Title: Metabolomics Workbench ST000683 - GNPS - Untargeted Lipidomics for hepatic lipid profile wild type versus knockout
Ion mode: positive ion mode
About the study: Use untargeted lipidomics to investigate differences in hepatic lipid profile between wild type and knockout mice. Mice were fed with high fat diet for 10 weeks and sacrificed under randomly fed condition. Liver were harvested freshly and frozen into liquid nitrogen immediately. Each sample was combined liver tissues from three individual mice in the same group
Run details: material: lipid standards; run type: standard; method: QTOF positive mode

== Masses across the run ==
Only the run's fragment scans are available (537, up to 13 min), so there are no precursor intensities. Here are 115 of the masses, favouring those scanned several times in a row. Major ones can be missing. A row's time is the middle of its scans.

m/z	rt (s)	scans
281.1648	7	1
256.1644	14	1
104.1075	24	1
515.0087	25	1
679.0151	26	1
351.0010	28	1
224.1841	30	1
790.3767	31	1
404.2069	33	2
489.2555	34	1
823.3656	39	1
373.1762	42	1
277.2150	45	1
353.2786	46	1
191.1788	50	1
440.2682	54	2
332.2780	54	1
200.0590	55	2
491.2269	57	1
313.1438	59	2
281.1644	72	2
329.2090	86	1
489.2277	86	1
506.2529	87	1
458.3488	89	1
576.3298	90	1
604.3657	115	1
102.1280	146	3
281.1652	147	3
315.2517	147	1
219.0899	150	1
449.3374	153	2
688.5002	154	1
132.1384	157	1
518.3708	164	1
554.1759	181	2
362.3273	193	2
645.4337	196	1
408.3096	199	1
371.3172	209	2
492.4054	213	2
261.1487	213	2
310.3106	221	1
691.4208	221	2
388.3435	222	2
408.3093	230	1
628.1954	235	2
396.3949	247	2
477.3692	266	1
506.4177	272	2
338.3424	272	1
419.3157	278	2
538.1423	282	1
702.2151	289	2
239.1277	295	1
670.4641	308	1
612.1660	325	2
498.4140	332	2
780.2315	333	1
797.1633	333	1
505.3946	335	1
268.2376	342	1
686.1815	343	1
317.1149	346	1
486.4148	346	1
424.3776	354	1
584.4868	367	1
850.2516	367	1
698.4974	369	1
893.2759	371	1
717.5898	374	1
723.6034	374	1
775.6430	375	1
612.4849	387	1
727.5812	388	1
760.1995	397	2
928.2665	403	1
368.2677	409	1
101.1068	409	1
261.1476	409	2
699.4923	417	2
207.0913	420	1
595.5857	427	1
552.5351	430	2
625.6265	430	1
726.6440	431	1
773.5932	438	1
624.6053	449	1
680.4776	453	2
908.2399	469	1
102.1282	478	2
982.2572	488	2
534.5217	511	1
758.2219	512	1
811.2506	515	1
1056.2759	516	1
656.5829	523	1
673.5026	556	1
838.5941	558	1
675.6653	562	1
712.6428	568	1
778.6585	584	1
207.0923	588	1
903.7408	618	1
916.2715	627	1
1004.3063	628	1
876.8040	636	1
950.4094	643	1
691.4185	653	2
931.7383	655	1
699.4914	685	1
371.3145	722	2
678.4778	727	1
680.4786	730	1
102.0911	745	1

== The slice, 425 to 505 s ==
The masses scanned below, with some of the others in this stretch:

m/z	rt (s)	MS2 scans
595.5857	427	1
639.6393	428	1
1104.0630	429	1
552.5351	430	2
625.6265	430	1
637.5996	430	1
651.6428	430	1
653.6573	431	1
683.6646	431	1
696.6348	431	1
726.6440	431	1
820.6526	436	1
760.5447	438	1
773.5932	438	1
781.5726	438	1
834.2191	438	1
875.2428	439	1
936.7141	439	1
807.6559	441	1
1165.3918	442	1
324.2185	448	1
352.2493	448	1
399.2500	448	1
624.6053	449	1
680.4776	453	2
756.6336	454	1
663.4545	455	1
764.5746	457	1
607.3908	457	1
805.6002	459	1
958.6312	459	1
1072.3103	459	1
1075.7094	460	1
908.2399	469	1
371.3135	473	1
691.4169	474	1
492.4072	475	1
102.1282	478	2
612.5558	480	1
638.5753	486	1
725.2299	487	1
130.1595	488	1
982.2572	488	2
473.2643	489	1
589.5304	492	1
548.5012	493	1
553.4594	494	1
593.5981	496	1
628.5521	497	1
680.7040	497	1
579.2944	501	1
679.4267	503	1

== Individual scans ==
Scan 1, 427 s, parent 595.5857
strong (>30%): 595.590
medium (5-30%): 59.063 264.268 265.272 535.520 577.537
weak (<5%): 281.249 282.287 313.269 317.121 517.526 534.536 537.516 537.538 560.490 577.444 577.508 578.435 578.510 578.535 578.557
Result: Reads as inorganic or metal-containing ion. A better scan would help confirm this. (p = 0.78)

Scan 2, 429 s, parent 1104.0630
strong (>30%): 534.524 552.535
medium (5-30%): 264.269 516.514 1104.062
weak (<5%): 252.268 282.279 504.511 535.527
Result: Ion formula probably C70H139N2O6+. Some main peaks are unassigned, so the spectrum may be mixed.

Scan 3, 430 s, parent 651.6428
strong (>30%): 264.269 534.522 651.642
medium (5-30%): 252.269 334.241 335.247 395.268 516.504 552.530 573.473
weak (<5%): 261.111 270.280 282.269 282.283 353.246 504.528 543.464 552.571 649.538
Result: Probably Cer 41:2;O2, C41H79NO3, as [M+NH4]+. (p = 0.88).
Peak formulas, by exact mass:
  252.269 = C17H34N+
  264.269 = C18H34N+
  534.522 = C35H68NO2+
  552.530 = C35H70NO3+
  651.642 = precursor

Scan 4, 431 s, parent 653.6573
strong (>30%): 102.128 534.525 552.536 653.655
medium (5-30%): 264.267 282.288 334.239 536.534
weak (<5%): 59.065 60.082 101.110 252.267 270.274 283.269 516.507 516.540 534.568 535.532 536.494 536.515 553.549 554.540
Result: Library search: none. Ranked ion formulas (unconfirmed): C41H85N2O3+, score 0.25. Fragments with one fitting formula: 102.128 C6H16N+.

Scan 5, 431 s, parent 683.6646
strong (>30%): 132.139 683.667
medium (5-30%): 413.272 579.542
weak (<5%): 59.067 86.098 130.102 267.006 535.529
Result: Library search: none. Ranked ion formulas (unconfirmed): C42H87N2O4+, score 0.22. Fragments with one fitting formula: 132.139 C7H18NO+.

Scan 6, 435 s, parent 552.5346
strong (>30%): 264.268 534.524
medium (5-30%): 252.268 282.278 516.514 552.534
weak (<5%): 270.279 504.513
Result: Level 3: Cer 18:1;O2/17:0 | C35H69NO3 | [M+H]+.
Peak formulas, by exact mass:
  252.268 = C17H34N+
  264.268 = C18H34N+
  282.278 = C18H36NO+
  516.514 = C35H66NO+
  534.524 = C35H68NO2+
  552.534 = precursor

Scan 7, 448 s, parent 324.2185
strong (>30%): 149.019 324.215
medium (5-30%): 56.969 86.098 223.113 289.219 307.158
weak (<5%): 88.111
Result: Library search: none. No formula scored well. Fragments with one fitting formula: 88.111 C5H14N+, 86.098 C5H12N+. Commonly read as 86.098 (leucine or isoleucine immonium), though other structures fit.

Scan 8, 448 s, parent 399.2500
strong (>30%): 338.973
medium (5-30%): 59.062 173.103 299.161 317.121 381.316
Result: Ion formula probably C18H40O7P+. This spectrum alone may not be enough to confirm it.

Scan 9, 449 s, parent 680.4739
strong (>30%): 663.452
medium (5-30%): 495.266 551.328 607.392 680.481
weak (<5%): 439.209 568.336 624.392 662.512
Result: Tentatively Tris(2,4-di-tert-butylphenyl)phosphate, CC(C)(C)c1ccc(OP(=O)(Oc2ccc(C(C)(C)C)cc2C(C)(C)C)Oc2ccc(C(C)(C)C)cc2C(C)(C)C)c(C(C)(C)C)c1 (C42H63O4P, [M+NH4]+). (p = 0.55).
Structure candidates for C42H63O4P [M+NH4]+, most likely first:
  Tris(2,4-di-tert-butylphenyl)phosphate, CC(C)(C)c1ccc(OP(=O)(Oc2ccc(C(C)(C)C)cc2C(C)(C)C)Oc2ccc(C(C)(C)C)cc2C(C)(C)C)c(C(C)(C)C)c1, p=55%
  tris(3,5-ditert-butylphenyl) phosphate, CC(C)(C)c1cc(OP(=O)(Oc2cc(C(C)(C)C)cc(C(C)(C)C)c2)Oc2cc(C(C)(C)C)cc(C(C)(C)C)c2)cc(C(C)(C)C)c1, p=4%
  other, p=41%
Peak formulas, by exact mass:
  495.266 = C30H40O4P+
  551.328 = C34H48O4P+
  607.392 = C38H56O4P+
  663.452 = C42H64O4P+
  680.481 = precursor

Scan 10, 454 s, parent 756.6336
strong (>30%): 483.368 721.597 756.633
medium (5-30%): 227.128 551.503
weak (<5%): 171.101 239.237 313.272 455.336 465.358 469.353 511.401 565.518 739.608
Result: Ion formula probably C44H86NO8+.
Peak formulas, by exact mass:
  227.128 = C12H19O4+
  455.336 = C26H47O6+
  483.368 = C28H51O6+
  551.503 = C35H67O4+
  721.597 = C44H81O7+
  739.608 = C44H83O8+
  756.633 = precursor

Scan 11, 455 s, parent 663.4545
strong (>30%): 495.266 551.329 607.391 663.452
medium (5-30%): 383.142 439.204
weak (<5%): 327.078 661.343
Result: Elutes with scan 9, and the two masses fit one molecule, C42H63O4P, as [M+NH4]+ there and [M+H]+ here. Putatively Tris(2,4-di-tert-butylphenyl)phosphate (C42H63O4P, [M+H]+): CC(C)(C)c1ccc(OP(=O)(Oc2ccc(C(C)(C)C)cc2C(C)(C)C)Oc2ccc(C(C)(C)C)cc2C(C)(C)C)c(C(C)(C)C)c1.
Peak formulas, by exact mass:
  383.142 = C22H24O4P+
  439.204 = C26H32O4P+
  495.266 = C30H40O4P+
  551.329 = C34H48O4P+
  607.391 = C38H56O4P+
  663.452 = precursor

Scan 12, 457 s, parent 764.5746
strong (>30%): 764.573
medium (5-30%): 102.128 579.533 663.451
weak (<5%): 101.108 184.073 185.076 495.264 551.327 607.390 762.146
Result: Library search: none. No formula scored well. Fragments with one fitting formula: 102.128 C6H16N+, 101.108 C5H13N2+.

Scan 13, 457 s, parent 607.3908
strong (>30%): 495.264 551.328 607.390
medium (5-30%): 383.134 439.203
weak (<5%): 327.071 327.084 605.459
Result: Ion C38H56O4P+, likely [M+H]+ of C38H55O4P; structure open. (p = 0.87).
Structure candidates for C38H55O4P [M+H]+, most likely first:
  CC(C)(C)c1ccc(OP(=O)(Oc2ccc(C(C)(C)C)cc2C(C)(C)C)Oc2ccc(C(C)(C)C)cc2C(C)(C)C)cc1 (in silico), p=16%
  (2-tert-butylphenyl) bis(2,4-ditert-butylphenyl) phosphate, CC(C)(C)c1ccc(OP(=O)(Oc2ccccc2C(C)(C)C)Oc2ccc(C(C)(C)C)cc2C(C)(C)C)c(C(C)(C)C)c1, p=4%
  other, p=80%
Peak formulas, by exact mass:
  439.203 = C26H32O4P+
  495.264 = C30H40O4P+
  551.328 = C34H48O4P+
  607.390 = precursor

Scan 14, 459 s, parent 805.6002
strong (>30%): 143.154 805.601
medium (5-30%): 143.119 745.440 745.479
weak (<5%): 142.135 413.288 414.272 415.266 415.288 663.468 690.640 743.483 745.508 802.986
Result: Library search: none. No formula scored well. Fragments with one fitting formula: 143.154 C8H19N2+, 143.119 C7H15N2O+.

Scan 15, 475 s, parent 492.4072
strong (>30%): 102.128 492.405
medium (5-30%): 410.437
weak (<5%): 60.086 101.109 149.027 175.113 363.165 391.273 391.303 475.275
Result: Ion formula probably C30H54NO4+. (p = 0.81)

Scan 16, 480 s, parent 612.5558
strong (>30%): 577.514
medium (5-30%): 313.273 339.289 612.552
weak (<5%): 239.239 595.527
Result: Ion formula probably C37H74NO5+.
Peak formulas, by exact mass:
  313.273 = C19H37O3+
  339.289 = C21H39O3+
  577.514 = C37H69O4+
  612.552 = precursor

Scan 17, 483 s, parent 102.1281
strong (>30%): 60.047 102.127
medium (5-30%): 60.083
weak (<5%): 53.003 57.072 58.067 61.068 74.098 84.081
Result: Ion formula probably C6H16N+.

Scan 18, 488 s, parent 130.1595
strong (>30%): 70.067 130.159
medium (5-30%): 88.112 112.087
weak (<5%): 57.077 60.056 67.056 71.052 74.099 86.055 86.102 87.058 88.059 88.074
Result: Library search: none. No formula scored well. Losses from the precursor: C3H6 to 88.112. Fragments with one fitting formula: 88.112 C5H14N+.

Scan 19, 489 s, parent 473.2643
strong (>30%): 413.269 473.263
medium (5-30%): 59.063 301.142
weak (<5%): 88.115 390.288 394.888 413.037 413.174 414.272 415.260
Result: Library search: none. Ranked ion formulas (unconfirmed): C22H43NaO7P+, score 0.09.

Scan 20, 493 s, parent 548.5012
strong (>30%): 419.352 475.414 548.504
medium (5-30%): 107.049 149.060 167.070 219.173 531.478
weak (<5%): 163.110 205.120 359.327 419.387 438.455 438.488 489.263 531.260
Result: Likely Irganox 1076, CCCCCCCCCCCCCCCCCCOC(=O)CCc1cc(C(C)(C)C)c(O)c(C(C)(C)C)c1 or a close isomer (C35H62O3, [M+NH4]+). (p = 0.77).
Peak formulas, by exact mass:
  107.049 = C7H7O+
  149.060 = C9H9O2+
  163.110 = C11H15O+
  167.070 = C9H11O3+
  219.173 = C15H23O+
  419.352 = C27H47O3+
  419.387 = C28H51O2+
  475.414 = C31H55O3+
  531.478 = C35H63O3+
  548.504 = precursor

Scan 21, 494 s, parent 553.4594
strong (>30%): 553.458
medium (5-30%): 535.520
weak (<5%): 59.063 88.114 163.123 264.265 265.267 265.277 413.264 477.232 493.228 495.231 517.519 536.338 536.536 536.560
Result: Appears at about the same time as scan 20, and the two masses fit one molecule, C35H62O3, as [M+NH4]+ there and [M+Na]+ here. That would make the ion C35H62NaO3+.

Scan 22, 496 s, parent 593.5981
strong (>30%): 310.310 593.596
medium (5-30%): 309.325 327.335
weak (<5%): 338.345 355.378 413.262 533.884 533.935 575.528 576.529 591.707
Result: Likely CCCCCCCCCCCCCCCCCC(=O)NCCNC(=O)CCCCCCCCCCCCCCCCC or a close isomer (C38H76N2O2, [M+H]+). (p = 0.74).
Peak formulas, by exact mass:
  309.325 = C20H41N2+
  310.310 = C20H40NO+
  327.335 = C20H43N2O+
  593.596 = precursor

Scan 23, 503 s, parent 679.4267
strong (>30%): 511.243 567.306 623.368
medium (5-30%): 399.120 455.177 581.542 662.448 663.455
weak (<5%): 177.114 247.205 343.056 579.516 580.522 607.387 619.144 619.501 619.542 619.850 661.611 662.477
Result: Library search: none. Ranked ion formulas (unconfirmed): C34H63O13+, score 0.19. Losses from the precursor: C4H8 to 623.368.

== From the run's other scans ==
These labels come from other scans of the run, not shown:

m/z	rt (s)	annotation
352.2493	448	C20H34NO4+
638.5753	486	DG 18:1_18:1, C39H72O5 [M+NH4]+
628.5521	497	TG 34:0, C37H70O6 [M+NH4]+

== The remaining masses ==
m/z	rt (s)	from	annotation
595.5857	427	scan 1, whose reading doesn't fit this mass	unassigned
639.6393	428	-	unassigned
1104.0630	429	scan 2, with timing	probably [2M+H]+ of the molecule that gives 552.5351 (Cer 18:1;O2/17:0)
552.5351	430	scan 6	Cer 18:1;O2/17:0, C35H69NO3 [M+H]+
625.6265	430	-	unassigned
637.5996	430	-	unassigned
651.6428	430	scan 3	likely Cer 41:2;O2, C41H79NO3 [M+NH4]+
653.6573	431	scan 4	unassigned
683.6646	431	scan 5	unassigned
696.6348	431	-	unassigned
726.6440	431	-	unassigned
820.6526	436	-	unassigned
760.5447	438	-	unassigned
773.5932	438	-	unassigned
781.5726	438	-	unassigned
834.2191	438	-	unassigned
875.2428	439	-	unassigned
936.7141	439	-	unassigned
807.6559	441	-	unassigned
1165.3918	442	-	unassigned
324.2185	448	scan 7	unassigned
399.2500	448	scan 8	tentatively C18H40O7P+
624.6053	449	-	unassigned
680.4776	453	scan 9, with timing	probably [M+NH4]+ of the molecule that gives 663.4545 (putatively Tris(2,4-di-tert-butylphenyl)phosphate), usually a lab contaminant
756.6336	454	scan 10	tentatively C44H86NO8+
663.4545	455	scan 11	putatively Tris(2,4-di-tert-butylphenyl)phosphate, C42H63O4P [M+H]+, usually a lab contaminant
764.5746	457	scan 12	unassigned
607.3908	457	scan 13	probably C38H55O4P [M+H]+
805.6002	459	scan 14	unassigned
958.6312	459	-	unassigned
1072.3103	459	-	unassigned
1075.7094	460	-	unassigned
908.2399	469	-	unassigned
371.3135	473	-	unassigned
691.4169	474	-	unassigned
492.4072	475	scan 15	tentatively C30H54NO4+
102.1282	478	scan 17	tentatively C6H16N+
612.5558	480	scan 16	tentatively C37H74NO5+
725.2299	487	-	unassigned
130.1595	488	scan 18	unassigned
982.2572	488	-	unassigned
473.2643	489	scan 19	unassigned
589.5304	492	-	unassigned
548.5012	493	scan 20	likely Irganox 1076 or an isomer, C35H62O3 [M+NH4]+, usually a lab contaminant
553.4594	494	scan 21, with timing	probably [M+Na]+ of the molecule that gives 548.5012 (likely Irganox 1076 or an isomer), usually a lab contaminant
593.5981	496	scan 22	likely CCCCCCCCCCCCCCCCCC(=O)NCCNC(=O)CCCCCCCCCCCCCCCCC or an isomer, C38H76N2O2 [M+H]+, usually a lab contaminant
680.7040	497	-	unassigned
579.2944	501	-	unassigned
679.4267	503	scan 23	unassigned

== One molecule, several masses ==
- At 430 s, 2 masses probably come from one molecule, Cer 18:1;O2/17:0 (C35H69NO3): 552.5351 [M+H]+ and 1104.0630 [2M+H]+.
- At 455 s, 2 masses probably come from one molecule, putatively Tris(2,4-di-tert-butylphenyl)phosphate (C42H63O4P), usually a lab contaminant: 663.4545 [M+H]+ and 680.4776 [M+NH4]+.
- At 493 s, 2 masses probably come from one molecule, likely Irganox 1076 or an isomer (C35H62O3), usually a lab contaminant: 548.5012 [M+NH4]+ and 553.4594 [M+Na]+.